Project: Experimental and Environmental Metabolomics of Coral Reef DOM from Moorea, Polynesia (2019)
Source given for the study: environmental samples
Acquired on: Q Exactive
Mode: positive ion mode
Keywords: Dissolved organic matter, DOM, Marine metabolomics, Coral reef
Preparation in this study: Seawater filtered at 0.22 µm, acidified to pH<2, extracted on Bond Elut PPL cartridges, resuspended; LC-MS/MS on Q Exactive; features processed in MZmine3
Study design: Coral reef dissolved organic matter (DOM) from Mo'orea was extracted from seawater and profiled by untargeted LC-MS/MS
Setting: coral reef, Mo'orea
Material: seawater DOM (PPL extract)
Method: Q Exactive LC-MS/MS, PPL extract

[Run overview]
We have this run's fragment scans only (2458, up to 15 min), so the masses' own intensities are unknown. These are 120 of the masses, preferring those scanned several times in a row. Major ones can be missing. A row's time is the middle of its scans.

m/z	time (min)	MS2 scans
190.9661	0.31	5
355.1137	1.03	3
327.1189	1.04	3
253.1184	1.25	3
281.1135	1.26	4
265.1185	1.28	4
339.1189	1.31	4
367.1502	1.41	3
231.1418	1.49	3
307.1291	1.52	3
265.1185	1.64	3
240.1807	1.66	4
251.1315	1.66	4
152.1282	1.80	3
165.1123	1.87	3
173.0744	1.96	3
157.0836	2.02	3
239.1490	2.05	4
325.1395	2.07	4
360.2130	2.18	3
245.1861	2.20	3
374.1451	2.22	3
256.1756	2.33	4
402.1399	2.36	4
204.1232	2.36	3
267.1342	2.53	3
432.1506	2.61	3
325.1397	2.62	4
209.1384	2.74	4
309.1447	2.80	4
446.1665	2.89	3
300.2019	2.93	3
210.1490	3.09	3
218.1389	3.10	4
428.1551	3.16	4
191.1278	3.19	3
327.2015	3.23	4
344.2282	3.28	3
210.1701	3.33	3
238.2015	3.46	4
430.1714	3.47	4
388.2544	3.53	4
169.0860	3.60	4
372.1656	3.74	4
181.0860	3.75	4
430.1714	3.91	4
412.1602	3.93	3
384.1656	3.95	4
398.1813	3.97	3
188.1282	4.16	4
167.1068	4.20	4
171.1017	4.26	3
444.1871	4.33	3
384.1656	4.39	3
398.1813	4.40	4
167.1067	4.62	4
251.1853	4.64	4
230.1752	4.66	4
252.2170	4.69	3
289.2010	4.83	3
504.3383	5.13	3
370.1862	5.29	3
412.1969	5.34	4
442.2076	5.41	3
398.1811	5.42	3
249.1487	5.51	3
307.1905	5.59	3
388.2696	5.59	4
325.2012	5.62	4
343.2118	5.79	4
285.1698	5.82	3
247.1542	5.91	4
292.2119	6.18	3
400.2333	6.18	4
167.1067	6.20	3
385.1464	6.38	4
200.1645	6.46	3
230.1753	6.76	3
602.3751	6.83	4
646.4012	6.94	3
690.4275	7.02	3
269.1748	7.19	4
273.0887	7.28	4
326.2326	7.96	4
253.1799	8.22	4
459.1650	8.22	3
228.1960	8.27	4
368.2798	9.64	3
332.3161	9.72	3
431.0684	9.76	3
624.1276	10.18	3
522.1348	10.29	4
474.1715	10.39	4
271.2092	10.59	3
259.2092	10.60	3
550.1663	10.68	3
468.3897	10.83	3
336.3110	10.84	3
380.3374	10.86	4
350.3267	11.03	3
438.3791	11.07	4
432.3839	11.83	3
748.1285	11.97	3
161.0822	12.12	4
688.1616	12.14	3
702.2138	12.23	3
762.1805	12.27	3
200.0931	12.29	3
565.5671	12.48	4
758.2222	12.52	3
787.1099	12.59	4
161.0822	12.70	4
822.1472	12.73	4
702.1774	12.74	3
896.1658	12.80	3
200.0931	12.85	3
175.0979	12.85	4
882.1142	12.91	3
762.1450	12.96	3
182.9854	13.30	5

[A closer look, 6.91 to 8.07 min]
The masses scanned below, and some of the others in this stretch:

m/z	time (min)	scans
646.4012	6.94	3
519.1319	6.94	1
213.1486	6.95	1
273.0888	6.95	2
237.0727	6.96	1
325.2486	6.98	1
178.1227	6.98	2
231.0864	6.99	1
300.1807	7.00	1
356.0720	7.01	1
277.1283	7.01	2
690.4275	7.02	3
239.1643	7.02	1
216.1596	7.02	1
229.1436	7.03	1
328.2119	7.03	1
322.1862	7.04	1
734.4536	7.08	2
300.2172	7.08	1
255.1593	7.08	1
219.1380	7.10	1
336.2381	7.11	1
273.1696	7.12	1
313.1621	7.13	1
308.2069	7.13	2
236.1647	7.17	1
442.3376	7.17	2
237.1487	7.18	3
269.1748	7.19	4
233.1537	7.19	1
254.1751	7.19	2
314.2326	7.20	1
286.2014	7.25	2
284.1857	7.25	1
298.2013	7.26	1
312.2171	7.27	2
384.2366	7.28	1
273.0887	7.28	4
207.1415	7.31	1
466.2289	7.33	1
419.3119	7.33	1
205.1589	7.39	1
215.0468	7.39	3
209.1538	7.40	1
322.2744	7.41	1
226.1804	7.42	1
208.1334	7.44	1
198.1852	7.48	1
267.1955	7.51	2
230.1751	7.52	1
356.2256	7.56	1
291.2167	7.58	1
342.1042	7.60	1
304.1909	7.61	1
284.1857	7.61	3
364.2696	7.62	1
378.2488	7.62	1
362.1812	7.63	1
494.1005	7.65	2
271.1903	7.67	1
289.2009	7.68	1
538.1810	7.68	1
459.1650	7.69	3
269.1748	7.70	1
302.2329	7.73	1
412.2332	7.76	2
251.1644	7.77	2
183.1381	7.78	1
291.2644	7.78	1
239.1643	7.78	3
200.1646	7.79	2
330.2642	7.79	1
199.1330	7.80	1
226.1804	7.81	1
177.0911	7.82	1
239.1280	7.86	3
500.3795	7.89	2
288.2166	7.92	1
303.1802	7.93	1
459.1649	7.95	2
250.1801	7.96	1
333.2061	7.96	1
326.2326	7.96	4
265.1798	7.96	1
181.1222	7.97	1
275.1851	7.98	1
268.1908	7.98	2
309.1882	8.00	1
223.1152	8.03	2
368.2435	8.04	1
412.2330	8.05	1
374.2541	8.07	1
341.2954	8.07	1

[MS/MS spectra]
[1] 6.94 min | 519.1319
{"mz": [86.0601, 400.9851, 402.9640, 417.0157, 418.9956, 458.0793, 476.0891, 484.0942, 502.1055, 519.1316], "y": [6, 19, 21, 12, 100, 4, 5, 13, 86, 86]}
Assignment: Losses from the precursor: NH3 to 502.1055, H2O + NH3 to 484.0942. By mass alone: 86.0601 C4H8NO+.

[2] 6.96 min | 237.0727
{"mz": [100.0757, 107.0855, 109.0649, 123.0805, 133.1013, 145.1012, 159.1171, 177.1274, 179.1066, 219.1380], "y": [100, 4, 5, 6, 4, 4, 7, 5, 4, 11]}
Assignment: By mass alone: 123.0805 C8H11O+.

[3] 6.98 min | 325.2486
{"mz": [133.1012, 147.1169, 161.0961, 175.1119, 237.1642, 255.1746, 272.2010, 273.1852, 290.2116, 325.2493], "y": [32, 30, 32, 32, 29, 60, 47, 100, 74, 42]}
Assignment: Ion C18H33N2O3+, likely [M+H]+ of C18H32N2O3; structure open. A better scan would help confirm this.
Peak assignments:
- m/z 325.2493 C18H33N2O3+ precursor
- m/z 290.2116 C18H28NO2+ (H2O + NH3 lost)
- m/z 272.2010 C18H26NO+ (2 H2O + NH3 lost)
- m/z 175.1119 C12H15O+
- m/z 161.0961 C11H13O+
- m/z 147.1169 C11H15+
- m/z 133.1012 C10H13+

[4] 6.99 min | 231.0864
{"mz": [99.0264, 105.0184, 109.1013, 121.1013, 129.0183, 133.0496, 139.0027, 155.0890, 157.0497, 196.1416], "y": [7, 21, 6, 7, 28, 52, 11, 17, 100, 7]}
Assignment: Ion C10H15O6+, likely [M+H]+ of C10H14O6; structure open.
Candidates, with the chance of each:
- 5-ethoxy-3-ethoxycarbonyl-3-hydroxy-5-oxopentanoic acid, CCOC(=O)CC(O)(CC(=O)O)C(=O)OCC as [M+H-H2O]+ (0.07)
- CCOC(=O)CC(=O)CC(=O)C(=O)OCC as [M+H]+ (in silico) (0.06)
- CCOC(=O)CC(O)(CC(=O)OCC)C(=O)O as [M+H-H2O]+ (0.05)
- something else (0.82)
Peak assignments:
- m/z 157.0497 C7H9O4+ (C3H6O2 lost)
- m/z 133.0496 C5H9O4+ (C5H6O2 lost)
- m/z 129.0183 C5H5O4+
- m/z 109.1013 C8H13+
- m/z 105.0184 C3H5O4+

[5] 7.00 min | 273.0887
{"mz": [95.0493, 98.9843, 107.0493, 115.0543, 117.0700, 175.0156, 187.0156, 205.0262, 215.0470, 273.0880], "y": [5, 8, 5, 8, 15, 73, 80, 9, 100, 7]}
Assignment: Tentative composition C12H18O5P+.
Peak assignments:
- m/z 273.0880 C12H18O5P+ precursor
- m/z 215.0470 C9H12O4P+ (C3H6O lost)
- m/z 205.0262 C7H10O5P+ (C5H8 lost)
- m/z 187.0156 C7H8O4P+ (C5H10O lost)
- m/z 175.0156 C6H8O4P+ (C6H10O lost)
- m/z 117.0700 C9H9+
- m/z 115.0543 C9H7+
- m/z 107.0493 C7H7O+
- m/z 98.9843 H4O4P+
- m/z 95.0493 C6H7O+

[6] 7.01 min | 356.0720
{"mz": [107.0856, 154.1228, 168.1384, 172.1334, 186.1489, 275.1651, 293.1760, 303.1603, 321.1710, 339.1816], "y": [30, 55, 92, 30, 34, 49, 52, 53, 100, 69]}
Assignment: By mass alone: 154.1228 C9H16NO+, 107.0856 C8H11+.

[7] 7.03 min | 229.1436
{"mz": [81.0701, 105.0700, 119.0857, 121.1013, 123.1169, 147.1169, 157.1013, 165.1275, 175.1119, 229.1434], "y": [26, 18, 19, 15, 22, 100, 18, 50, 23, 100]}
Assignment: Level 3: C12H20O4 | [M+H]+ | FA 12:2;O2 or isomer. (fatty acid).
Peak assignments:
- m/z 229.1434 C12H21O4+ precursor
- m/z 175.1119 C12H15O+ (3 H2O lost)
- m/z 165.1275 C11H17O+ (CH2O2 + H2O lost)
- m/z 157.1013 C12H13+
- m/z 147.1169 C11H15+
- m/z 123.1169 C9H15+
- m/z 121.1013 C9H13+
- m/z 119.0857 C9H11+
- m/z 105.0700 C8H9+
- m/z 81.0701 C6H9+

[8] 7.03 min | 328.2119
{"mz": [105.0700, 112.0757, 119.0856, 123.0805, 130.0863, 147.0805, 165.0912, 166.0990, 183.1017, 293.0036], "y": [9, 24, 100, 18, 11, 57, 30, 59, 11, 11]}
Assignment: Tentative composition C17H30NO5+.
Peak assignments:
- m/z 183.1017 C10H15O3+
- m/z 166.0990 C10H14O2+•
- m/z 165.0912 C10H13O2+
- m/z 147.0805 C10H11O+
- m/z 123.0805 C8H11O+
- m/z 119.0856 C9H11+
- m/z 105.0700 C8H9+

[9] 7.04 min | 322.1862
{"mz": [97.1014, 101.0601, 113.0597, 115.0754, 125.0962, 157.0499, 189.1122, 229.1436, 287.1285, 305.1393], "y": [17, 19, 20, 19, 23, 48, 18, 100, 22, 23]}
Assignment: Ion C14H28NO7+, likely [M+NH4]+ of C14H24O7; structure open. A better scan would help confirm this.
Peak assignments:
- m/z 229.1436 C12H21O4+ (C2H7NO3 lost)
- m/z 189.1122 C9H17O4+
- m/z 157.0499 C7H9O4+
- m/z 125.0962 C8H13O+
- m/z 115.0754 C6H11O2+
- m/z 113.0597 C6H9O2+
- m/z 101.0601 C5H9O2+
- m/z 97.1014 C7H13+

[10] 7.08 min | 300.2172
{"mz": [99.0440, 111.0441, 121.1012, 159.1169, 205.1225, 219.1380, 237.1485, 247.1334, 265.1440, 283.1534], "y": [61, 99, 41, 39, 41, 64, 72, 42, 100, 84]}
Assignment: Tentative composition C16H30NO4+.
Peak assignments:
- m/z 237.1485 C14H21O3+
- m/z 219.1380 C14H19O2+
- m/z 205.1225 C13H17O2+
- m/z 159.1169 C12H15+
- m/z 121.1012 C9H13+
- m/z 111.0441 C6H7O2+
- m/z 99.0440 C5H7O2+

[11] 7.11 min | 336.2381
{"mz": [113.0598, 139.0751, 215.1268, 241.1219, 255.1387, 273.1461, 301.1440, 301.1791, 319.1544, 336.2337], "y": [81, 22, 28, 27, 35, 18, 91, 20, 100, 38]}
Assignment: Tentative composition C16H34NO6+. A better scan would help confirm this. Much of the strong signal is not assigned to this ion.

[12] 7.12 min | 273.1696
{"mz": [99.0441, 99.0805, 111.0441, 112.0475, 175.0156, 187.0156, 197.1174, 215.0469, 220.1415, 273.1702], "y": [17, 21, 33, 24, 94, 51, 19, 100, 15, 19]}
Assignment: Ion formula C14H25O5+; adduct and structure open. This ion alone may not settle the call. Much of the strong signal is not assigned to this ion.

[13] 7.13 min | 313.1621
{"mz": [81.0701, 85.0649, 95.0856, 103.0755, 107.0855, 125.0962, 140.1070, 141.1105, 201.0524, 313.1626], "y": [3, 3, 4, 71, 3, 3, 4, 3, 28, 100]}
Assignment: Ion C14H26NaO6+, likely [M+Na]+ of C14H26O6; structure open. This ion alone may not settle the call.
Peak assignments:
- m/z 313.1626 C14H26NaO6+ precursor
- m/z 125.0962 C8H13O+
- m/z 107.0855 C8H11+
- m/z 103.0755 C5H11O2+
- m/z 95.0856 C7H11+
- m/z 85.0649 C5H9O+

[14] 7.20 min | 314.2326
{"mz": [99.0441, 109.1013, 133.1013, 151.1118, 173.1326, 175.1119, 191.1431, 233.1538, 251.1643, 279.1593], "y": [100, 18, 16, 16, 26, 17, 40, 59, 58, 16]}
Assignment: Ion C17H32NO4+, likely [M+NH4]+ of C17H28O4; structure open.
Peak assignments:
- m/z 251.1643 C15H23O3+
- m/z 233.1538 C15H21O2+
- m/z 151.1118 C10H15O+
- m/z 133.1013 C10H13+
- m/z 109.1013 C8H13+
- m/z 99.0441 C5H7O2+

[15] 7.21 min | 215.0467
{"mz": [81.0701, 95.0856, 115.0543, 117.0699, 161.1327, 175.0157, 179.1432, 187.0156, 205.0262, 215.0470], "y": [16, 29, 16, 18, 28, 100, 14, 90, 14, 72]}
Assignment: Ion C9H12O4P+, likely [M+H]+ of C9H11O4P; structure open.
Peak assignments:
- m/z 215.0470 C9H12O4P+ precursor
- m/z 187.0156 C7H8O4P+ (C2H4 lost)
- m/z 175.0157 C6H8O4P+ (C3H4 lost)
- m/z 117.0699 C9H9+ (H3PO4 lost)
- m/z 115.0543 C9H7+
- m/z 95.0856 C7H11+
- m/z 81.0701 C6H9+

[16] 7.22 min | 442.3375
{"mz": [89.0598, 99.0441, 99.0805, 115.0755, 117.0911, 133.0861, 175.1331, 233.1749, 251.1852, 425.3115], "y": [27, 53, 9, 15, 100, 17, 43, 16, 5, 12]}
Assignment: [M+NH4]+ of C21H44O8; a weak lead is PPG (7), CC(O)COC(C)COC(C)COC(C)COC(C)COC(C)COC(C)CO or something close to it.
Peak assignments:
- m/z 425.3115 C21H45O8+ (NH3 lost)
- m/z 251.1852 C12H27O5+
- m/z 233.1749 C12H25O4+
- m/z 175.1331 C9H19O3+
- m/z 133.0861 C6H13O3+
- m/z 117.0911 C6H13O2+
- m/z 115.0755 C6H11O2+
- m/z 99.0805 C6H11O+
- m/z 99.0441 C5H7O2+
- m/z 89.0598 C4H9O2+

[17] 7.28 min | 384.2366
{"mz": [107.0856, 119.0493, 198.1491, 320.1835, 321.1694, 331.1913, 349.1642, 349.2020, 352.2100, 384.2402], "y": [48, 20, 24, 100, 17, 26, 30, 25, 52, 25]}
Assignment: Tentative composition C20H34NO6+. A better scan would help confirm this.
Peak assignments:
- m/z 384.2402 C20H34NO6+ precursor
- m/z 349.2020 C20H29O5+ (H2O + NH3 lost)
- m/z 331.1913 C20H27O4+ (2 H2O + NH3 lost)
- m/z 321.1694 C18H25O5+
- m/z 198.1491 C11H20NO2+
- m/z 119.0493 C8H7O+
- m/z 107.0856 C8H11+

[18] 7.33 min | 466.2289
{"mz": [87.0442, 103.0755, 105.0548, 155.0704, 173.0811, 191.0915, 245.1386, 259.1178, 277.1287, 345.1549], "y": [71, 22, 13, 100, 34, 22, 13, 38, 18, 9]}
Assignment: [M+NH4]+ of C20H32O11, probably CC(O)CC(=O)OC(C)CC(=O)OC(C)CC(=O)OC(C)CC(=O)OC(C)CC(=O)O.
Candidates for C20H32O11 [M+NH4]+, with the chance of each:
- CC(O)CC(=O)OC(C)CC(=O)OC(C)CC(=O)OC(C)CC(=O)OC(C)CC(=O)O (0.72)
- something else (0.28)
Peak assignments:
- m/z 345.1549 C16H25O8+
- m/z 277.1287 C12H21O7+
- m/z 259.1178 C12H19O6+
- m/z 245.1386 C12H21O5+
- m/z 191.0915 C8H15O5+
- m/z 173.0811 C8H13O4+
- m/z 155.0704 C8H11O3+
- m/z 105.0548 C4H9O3+
- m/z 103.0755 C5H11O2+
- m/z 87.0442 C4H7O2+

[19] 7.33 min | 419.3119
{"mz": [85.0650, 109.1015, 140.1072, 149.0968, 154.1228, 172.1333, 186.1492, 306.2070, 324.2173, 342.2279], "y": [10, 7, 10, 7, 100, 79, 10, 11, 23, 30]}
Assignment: Tentative composition C21H43N2O6+.
Peak assignments:
- m/z 342.2279 C18H32NO5+
- m/z 324.2173 C18H30NO4+
- m/z 306.2070 C18H28NO3+
- m/z 186.1492 C10H20NO2+
- m/z 172.1333 C9H18NO2+
- m/z 154.1228 C9H16NO+
- m/z 149.0968 C10H13O+
- m/z 140.1072 C8H14NO+
- m/z 109.1015 C8H13+
- m/z 85.0650 C5H9O+

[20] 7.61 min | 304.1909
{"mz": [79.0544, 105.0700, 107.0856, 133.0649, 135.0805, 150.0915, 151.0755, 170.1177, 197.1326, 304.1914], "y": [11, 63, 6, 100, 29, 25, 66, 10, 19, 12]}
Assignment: Ion formula C18H26NO3+; adduct and structure open.
Peak assignments:
- m/z 304.1914 C18H26NO3+ precursor
- m/z 197.1326 C15H17+
- m/z 170.1177 C9H16NO2+
- m/z 151.0755 C9H11O2+
- m/z 150.0915 C9H12NO+
- m/z 135.0805 C9H11O+
- m/z 133.0649 C9H9O+
- m/z 107.0856 C8H11+
- m/z 105.0700 C8H9+
- m/z 79.0544 C6H7+

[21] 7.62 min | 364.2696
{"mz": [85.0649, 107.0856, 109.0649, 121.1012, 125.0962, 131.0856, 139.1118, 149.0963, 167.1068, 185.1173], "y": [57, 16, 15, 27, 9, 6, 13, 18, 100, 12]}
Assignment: Ion C18H38NO6+, likely [M+NH4]+ of C18H34O6; structure open.
Peak assignments:
- m/z 185.1173 C10H17O3+
- m/z 167.1068 C10H15O2+
- m/z 149.0963 C10H13O+
- m/z 139.1118 C9H15O+
- m/z 131.0856 C10H11+
- m/z 125.0962 C8H13O+
- m/z 121.1012 C9H13+
- m/z 109.0649 C7H9O+
- m/z 107.0856 C8H11+
- m/z 85.0649 C5H9O+

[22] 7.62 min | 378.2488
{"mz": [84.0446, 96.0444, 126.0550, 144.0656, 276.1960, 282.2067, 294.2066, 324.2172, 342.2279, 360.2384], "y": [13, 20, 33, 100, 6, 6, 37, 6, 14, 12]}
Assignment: Ion C18H36NO7+, likely [M+H]+ of C18H35NO7; structure open.
Candidates for C18H35NO7 [M+H]+, with the chance of each:
- CCCCCCCCCC(O)CC(=O)NC1C(O)OC(CO)C(O)C1O (in silico) (0.15)
- CCCCCCCCCC(O)CC(=O)NC(C=O)C(O)C(O)C(O)CO (0.09)
- CCCCCCCCCCC(O)C(=O)NC1C(O)OC(CO)C(O)C1O (in silico) (0.03)
- something else (0.73)
Peak assignments:
- m/z 360.2384 C18H34NO6+ (H2O lost)
- m/z 342.2279 C18H32NO5+ (2 H2O lost)
- m/z 324.2172 C18H30NO4+ (3 H2O lost)
- m/z 294.2066 C17H28NO3+
- m/z 282.2067 C16H28NO3+
- m/z 276.1960 C17H26NO2+
- m/z 144.0656 C6H10NO3+
- m/z 126.0550 C6H8NO2+
- m/z 96.0444 C5H6NO+
- m/z 84.0446 C4H6NO+

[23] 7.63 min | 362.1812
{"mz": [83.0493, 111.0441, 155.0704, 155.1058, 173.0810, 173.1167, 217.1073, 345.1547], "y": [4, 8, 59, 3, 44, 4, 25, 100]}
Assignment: Ion C16H28NO8+, likely [M+NH4]+ of C16H24O8; structure open. Class: Carboxylic acids and derivatives.
Candidates for C16H24O8 [M+NH4]+, with the chance of each:
- 1,4,11,14-tetraoxacycloicosane-5,10,15,20-tetrone, O=C1CCCCC(=O)OCCOC(=O)CCCCC(=O)OCCO1 (0.44)
- 1,6,11,16-tetraoxacycloicosane-2,5,12,15-tetrone, O=C1CCC(=O)OCCCCOC(=O)CCC(=O)OCCCCO1 (0.03)
- something else (0.53)
Peak assignments:
- m/z 345.1547 C16H25O8+ (NH3 lost)
- m/z 217.1073 C10H17O5+
- m/z 173.1167 C9H17O3+
- m/z 173.0810 C8H13O4+
- m/z 155.0704 C8H11O3+
- m/z 111.0441 C6H7O2+

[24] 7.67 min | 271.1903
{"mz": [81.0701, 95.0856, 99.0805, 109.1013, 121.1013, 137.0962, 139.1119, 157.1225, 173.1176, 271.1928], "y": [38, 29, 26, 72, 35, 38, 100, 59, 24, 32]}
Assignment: Ion formula C15H27O4+; adduct and structure open.
Peak assignments:
- m/z 271.1928 C15H27O4+ precursor
- m/z 173.1176 C9H17O3+ (C6H10O lost)
- m/z 157.1225 C9H17O2+
- m/z 139.1119 C9H15O+
- m/z 137.0962 C9H13O+
- m/z 121.1013 C9H13+
- m/z 109.1013 C8H13+
- m/z 99.0805 C6H11O+
- m/z 95.0856 C7H11+
- m/z 81.0701 C6H9+

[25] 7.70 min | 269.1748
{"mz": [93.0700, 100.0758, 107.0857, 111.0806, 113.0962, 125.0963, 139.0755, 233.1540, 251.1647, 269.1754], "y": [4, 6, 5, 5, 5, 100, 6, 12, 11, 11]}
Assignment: Ion C15H25O4+, likely [M+H]+ of C15H24O4; structure open.
Peak assignments:
- m/z 269.1754 C15H25O4+ precursor
- m/z 251.1647 C15H23O3+ (H2O lost)
- m/z 233.1540 C15H21O2+ (2 H2O lost)
- m/z 139.0755 C8H11O2+
- m/z 125.0963 C8H13O+
- m/z 113.0962 C7H13O+
- m/z 111.0806 C7H11O+
- m/z 107.0857 C8H11+
- m/z 93.0700 C7H9+

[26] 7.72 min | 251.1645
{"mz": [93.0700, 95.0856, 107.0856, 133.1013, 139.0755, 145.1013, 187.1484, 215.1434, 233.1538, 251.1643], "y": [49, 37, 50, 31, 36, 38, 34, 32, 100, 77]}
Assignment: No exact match. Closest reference: artemisinin, CC1CCC2C(C)C(=O)OC3OC4(C)CCC1C32OO4 ([M+H-H2O]+ 265.1434), shifted by -13.9793 (+H2 -O). (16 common, 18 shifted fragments) Ion formula C15H23O3+. The scaffold is a hypothesis.
Peak assignments:
- m/z 251.1643 C15H23O3+ precursor
- m/z 233.1538 C15H21O2+ (H2O lost)
- m/z 215.1434 C15H19O+ (2 H2O lost)
- m/z 187.1484 C14H19+ (CH2O2 + H2O lost)
- m/z 145.1013 C11H13+
- m/z 133.1013 C10H13+
- m/z 107.0856 C8H11+
- m/z 95.0856 C7H11+
- m/z 93.0700 C7H9+

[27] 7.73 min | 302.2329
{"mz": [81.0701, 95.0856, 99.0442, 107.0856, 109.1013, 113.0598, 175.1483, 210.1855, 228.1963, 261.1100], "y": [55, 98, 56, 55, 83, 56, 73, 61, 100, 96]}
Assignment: Ion formula C16H32NO4+; adduct and structure open.
Peak assignments:
- m/z 228.1963 C13H26NO2+ (C3H6O2 lost)
- m/z 210.1855 C13H24NO+ (C3H8O3 lost)
- m/z 175.1483 C13H19+
- m/z 113.0598 C6H9O2+
- m/z 109.1013 C8H13+
- m/z 107.0856 C8H11+
- m/z 99.0442 C5H7O2+
- m/z 95.0856 C7H11+
- m/z 81.0701 C6H9+

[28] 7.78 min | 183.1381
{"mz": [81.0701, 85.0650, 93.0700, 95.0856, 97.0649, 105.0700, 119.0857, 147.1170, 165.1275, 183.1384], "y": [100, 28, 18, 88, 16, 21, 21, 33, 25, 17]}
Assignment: Ion formula C11H19O2+; adduct and structure open.
Peak assignments:
- m/z 183.1384 C11H19O2+ precursor
- m/z 165.1275 C11H17O+ (H2O lost)
- m/z 147.1170 C11H15+ (2 H2O lost)
- m/z 119.0857 C9H11+
- m/z 105.0700 C8H9+
- m/z 97.0649 C6H9O+ (C5H10O lost)
- m/z 95.0856 C7H11+ (C4H8O2 lost)
- m/z 93.0700 C7H9+ (C4H10O2 lost)
- m/z 85.0650 C5H9O+ (C6H10O lost)
- m/z 81.0701 C6H9+

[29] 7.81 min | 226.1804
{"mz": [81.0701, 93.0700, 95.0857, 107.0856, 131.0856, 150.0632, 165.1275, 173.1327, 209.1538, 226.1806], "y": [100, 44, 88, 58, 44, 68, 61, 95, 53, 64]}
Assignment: Ion formula C13H24NO2+; adduct and structure open.
Peak assignments:
- m/z 226.1806 C13H24NO2+ precursor
- m/z 209.1538 C13H21O2+ (NH3 lost)
- m/z 173.1327 C13H17+ (2 H2O + NH3 lost)
- m/z 165.1275 C11H17O+ (C2H7NO lost)
- m/z 131.0856 C10H11+
- m/z 107.0856 C8H11+
- m/z 95.0857 C7H11+
- m/z 93.0700 C7H9+
- m/z 81.0701 C6H9+

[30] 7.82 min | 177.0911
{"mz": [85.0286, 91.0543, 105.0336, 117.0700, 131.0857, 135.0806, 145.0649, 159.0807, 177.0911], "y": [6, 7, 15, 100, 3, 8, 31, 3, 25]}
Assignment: Ion formula C11H13O2+; adduct and structure open.
Peak assignments:
- m/z 177.0911 C11H13O2+ precursor
- m/z 145.0649 C10H9O+ (CH4O lost)
- m/z 135.0806 C9H11O+ (C2H2O lost)
- m/z 117.0700 C9H9+ (C2H4O2 lost)
- m/z 105.0336 C7H5O+ (C4H8O lost)
- m/z 91.0543 C7H7+ (C4H6O2 lost)
- m/z 85.0286 C4H5O2+ (C7H8 lost)

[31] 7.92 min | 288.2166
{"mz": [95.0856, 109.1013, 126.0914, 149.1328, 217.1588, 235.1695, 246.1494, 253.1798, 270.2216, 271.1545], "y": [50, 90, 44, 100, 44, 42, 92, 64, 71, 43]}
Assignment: Ion formula C15H30NO4+; adduct and structure open.
Peak assignments:
- m/z 253.1798 C15H25O3+ (H2O + NH3 lost)
- m/z 235.1695 C15H23O2+ (2 H2O + NH3 lost)
- m/z 217.1588 C15H21O+
- m/z 149.1328 C11H17+
- m/z 109.1013 C8H13+
- m/z 95.0856 C7H11+

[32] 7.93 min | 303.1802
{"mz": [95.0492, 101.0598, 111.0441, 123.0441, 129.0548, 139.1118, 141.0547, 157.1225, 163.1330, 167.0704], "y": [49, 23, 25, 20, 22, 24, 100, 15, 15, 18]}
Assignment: Ion formula C15H27O6+; adduct and structure open.
Peak assignments:
- m/z 163.1330 C8H19O3+
- m/z 157.1225 C9H17O2+
- m/z 141.0547 C7H9O3+
- m/z 139.1118 C9H15O+
- m/z 129.0548 C6H9O3+
- m/z 123.0441 C7H7O2+
- m/z 111.0441 C6H7O2+
- m/z 101.0598 C5H9O2+
- m/z 95.0492 C6H7O+

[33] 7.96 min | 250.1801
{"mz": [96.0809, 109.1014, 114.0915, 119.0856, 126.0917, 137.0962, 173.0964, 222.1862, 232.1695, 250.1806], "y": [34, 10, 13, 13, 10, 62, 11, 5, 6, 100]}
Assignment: Ion formula C15H24NO2+; adduct and structure open.
Peak assignments:
- m/z 250.1806 C15H24NO2+ precursor
- m/z 232.1695 C15H22NO+ (H2O lost)
- m/z 222.1862 C14H24NO+ (CO lost)
- m/z 173.0964 C12H13O+
- m/z 137.0962 C9H13O+
- m/z 126.0917 C7H12NO+
- m/z 119.0856 C9H11+
- m/z 114.0915 C6H12NO+
- m/z 109.1014 C8H13+
- m/z 96.0809 C6H10N+

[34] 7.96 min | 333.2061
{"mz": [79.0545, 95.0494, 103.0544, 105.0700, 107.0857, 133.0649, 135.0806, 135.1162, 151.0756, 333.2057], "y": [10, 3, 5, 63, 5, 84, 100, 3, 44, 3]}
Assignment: Ion formula C20H29O4+; adduct and structure open.
Peak assignments:
- m/z 333.2057 C20H29O4+ precursor
- m/z 151.0756 C9H11O2+
- m/z 135.0806 C9H11O+
- m/z 133.0649 C9H9O+
- m/z 107.0857 C8H11+
- m/z 105.0700 C8H9+
- m/z 103.0544 C8H7+
- m/z 79.0545 C6H7+

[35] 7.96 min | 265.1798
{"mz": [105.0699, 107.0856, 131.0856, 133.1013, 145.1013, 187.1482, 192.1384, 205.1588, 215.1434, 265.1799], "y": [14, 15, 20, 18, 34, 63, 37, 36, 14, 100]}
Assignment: Ion formula C16H25O3+; adduct and structure open.
Peak assignments:
- m/z 265.1799 C16H25O3+ precursor
- m/z 215.1434 C15H19O+
- m/z 205.1588 C14H21O+ (C2H4O2 lost)
- m/z 187.1482 C14H19+ (C2H6O3 lost)
- m/z 145.1013 C11H13+
- m/z 133.1013 C10H13+
- m/z 131.0856 C10H11+
- m/z 107.0856 C8H11+
- m/z 105.0699 C8H9+

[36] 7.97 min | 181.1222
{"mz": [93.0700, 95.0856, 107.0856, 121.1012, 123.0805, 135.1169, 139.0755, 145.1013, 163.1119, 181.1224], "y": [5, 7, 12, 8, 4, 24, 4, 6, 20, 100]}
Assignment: Dihydroactinidiolide, C11H16O2, [M+H]+, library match (level 2). SMILES CC1(C)CCCC2(C)OC(=O)C=C12.
Peak assignments:
- m/z 181.1224 C11H17O2+ precursor
- m/z 163.1119 C11H15O+ (H2O lost)
- m/z 145.1013 C11H13+ (2 H2O lost)
- m/z 139.0755 C8H11O2+ (C3H6 lost)
- m/z 135.1169 C10H15+ (CH2O2 lost)
- m/z 123.0805 C8H11O+ (C3H6O lost)
- m/z 121.1012 C9H13+ (C2H4O2 lost)
- m/z 107.0856 C8H11+ (C3H6O2 lost)
- m/z 95.0856 C7H11+ (C4H6O2 lost)
- m/z 93.0700 C7H9+ (C4H8O2 lost)

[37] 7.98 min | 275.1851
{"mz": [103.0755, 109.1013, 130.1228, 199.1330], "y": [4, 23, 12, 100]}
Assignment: Ion C14H27O5+, likely [M+H]+ of C14H26O5; structure open. Class: Fatty Acyls.
Peak assignments:
- m/z 199.1330 C11H19O3+ (C3H8O2 lost)
- m/z 109.1013 C8H13+
- m/z 103.0755 C5H11O2+

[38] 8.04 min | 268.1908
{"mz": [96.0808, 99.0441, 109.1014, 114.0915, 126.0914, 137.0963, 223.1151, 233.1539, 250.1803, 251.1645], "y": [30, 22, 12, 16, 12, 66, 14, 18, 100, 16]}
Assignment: Ion formula C15H26NO3+; adduct and structure open.
Peak assignments:
- m/z 251.1645 C15H23O3+ (NH3 lost)
- m/z 250.1803 C15H24NO2+ (H2O lost)
- m/z 233.1539 C15H21O2+ (H2O + NH3 lost)
- m/z 137.0963 C9H13O+
- m/z 126.0914 C7H12NO+
- m/z 114.0915 C6H12NO+
- m/z 109.1014 C8H13+
- m/z 99.0441 C5H7O2+
- m/z 96.0808 C6H10N+

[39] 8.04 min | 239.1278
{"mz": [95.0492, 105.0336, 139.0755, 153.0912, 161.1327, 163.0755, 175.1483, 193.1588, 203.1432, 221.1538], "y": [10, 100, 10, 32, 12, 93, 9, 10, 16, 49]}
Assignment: Ion C13H19O4+, likely [M+H]+ of C13H18O4; structure open. Class: Benzene and substituted derivatives.
Peak assignments:
- m/z 163.0755 C10H11O2+ (C3H8O2 lost)
- m/z 161.1327 C12H17+ (CH2O4 lost)
- m/z 153.0912 C9H13O2+ (C4H6O2 lost)
- m/z 139.0755 C8H11O2+
- m/z 105.0336 C7H5O+
- m/z 95.0492 C6H7O+

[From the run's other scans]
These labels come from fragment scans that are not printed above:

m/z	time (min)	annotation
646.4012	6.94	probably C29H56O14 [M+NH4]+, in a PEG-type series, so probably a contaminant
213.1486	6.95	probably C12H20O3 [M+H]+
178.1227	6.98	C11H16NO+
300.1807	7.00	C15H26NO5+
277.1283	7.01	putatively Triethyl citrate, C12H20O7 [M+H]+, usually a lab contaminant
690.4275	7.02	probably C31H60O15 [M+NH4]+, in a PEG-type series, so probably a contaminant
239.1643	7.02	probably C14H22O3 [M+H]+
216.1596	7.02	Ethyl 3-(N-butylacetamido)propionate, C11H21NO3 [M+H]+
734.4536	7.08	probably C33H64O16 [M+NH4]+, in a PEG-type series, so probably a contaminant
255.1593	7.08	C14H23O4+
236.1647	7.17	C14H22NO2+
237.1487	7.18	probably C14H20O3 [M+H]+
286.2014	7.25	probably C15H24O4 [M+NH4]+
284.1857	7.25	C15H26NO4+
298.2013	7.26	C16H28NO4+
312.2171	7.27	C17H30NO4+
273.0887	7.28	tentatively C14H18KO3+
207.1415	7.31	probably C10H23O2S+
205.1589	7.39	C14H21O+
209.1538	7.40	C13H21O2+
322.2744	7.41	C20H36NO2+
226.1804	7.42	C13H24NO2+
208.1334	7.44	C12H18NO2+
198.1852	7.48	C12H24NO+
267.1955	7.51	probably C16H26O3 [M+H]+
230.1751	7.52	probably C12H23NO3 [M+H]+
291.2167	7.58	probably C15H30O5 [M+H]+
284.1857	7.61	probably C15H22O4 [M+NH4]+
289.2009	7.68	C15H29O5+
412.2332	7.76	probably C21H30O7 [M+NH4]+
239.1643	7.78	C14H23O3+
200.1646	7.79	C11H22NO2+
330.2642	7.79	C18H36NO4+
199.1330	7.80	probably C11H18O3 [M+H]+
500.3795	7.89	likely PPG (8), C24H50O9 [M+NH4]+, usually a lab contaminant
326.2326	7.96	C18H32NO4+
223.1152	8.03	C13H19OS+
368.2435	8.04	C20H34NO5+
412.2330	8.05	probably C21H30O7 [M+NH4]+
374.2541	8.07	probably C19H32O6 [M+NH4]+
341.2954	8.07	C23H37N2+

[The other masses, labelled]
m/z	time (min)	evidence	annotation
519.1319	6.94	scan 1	unlabelled
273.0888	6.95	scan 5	tentatively C12H18O5P+
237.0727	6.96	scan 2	unlabelled
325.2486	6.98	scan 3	probably C18H32N2O3 [M+H]+
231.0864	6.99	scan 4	probably C10H14O6 [M+H]+
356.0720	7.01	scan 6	unlabelled
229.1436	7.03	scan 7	tentatively FA 12:2;O2 or an isomer, C12H20O4 [M+H]+
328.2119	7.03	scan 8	tentatively C17H30NO5+
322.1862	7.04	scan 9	probably C14H24O7 [M+NH4]+
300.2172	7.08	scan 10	tentatively C16H30NO4+
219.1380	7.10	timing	probably [M+H-H2O]+ of the molecule that gives 237.1487 (C14H20O3)
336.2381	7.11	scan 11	tentatively C16H34NO6+ (the spectrum may be mixed)
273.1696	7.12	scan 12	probably C14H25O5+ (the spectrum may be mixed)
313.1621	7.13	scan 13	probably C14H26O6 [M+Na]+
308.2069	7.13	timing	probably [M+NH4]+ of the molecule that gives 313.1621 (C14H26O6)
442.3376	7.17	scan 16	tentatively PPG (7) or an isomer, C21H44O8 [M+NH4]+, usually a lab contaminant
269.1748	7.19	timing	probably [M+H]+ of the molecule that gives 286.2014 (C15H24O4)
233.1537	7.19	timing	probably [M+H-2H2O]+ of the molecule that gives 286.2014 (C15H24O4)
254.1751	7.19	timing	probably [M+NH4]+ of the molecule that gives 237.1487 (C14H20O3)
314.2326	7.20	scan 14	probably C17H28O4 [M+NH4]+
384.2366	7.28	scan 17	tentatively C20H34NO6+
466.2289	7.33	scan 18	likely CC(O)CC(=O)OC(C)CC(=O)OC(C)CC(=O)OC(C)CC(=O)OC(C)CC(=O)O, C20H32O11 [M+NH4]+
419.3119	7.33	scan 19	tentatively C21H43N2O6+
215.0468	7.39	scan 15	probably C9H11O4P [M+H]+
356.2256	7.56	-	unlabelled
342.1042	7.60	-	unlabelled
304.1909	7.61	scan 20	C18H26NO3+
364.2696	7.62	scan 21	probably C18H34O6 [M+NH4]+
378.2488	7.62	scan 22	probably C18H35NO7 [M+H]+
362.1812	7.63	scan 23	probably C16H24O8 [M+NH4]+
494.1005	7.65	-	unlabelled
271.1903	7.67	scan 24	C15H27O4+
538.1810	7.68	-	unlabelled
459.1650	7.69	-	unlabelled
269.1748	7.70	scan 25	probably C15H24O4 [M+H]+
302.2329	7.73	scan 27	C16H32NO4+
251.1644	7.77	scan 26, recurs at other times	C15H23O3+ (perhaps background, or a peak's tail)
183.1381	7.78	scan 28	C11H19O2+
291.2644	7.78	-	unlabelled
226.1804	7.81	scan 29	C13H24NO2+
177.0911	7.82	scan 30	C11H13O2+
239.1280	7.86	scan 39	probably C13H18O4 [M+H]+
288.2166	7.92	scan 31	C15H30NO4+
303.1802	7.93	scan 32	C15H27O6+
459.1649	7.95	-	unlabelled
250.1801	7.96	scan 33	C15H24NO2+
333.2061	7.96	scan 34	C20H29O4+
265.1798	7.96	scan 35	C16H25O3+
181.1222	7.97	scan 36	putatively Dihydroactinidiolide, C11H16O2 [M+H]+
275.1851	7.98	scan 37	probably C14H26O5 [M+H]+
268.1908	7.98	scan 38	C15H26NO3+
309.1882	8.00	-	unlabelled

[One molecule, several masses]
- At 7.13 min, 2 masses probably come from one molecule, C14H26O6: 313.1621 [M+Na]+ and 308.2069 [M+NH4]+.
- At 7.18 min, 3 masses probably come from one molecule, C14H20O3: 237.1487 [M+H]+, 254.1751 [M+NH4]+ and 219.1380 [M+H-H2O]+.
- At 7.25 min, 3 masses probably come from one molecule, C15H24O4: 286.2014 [M+NH4]+, 269.1748 [M+H]+ and 233.1537 [M+H-2H2O]+.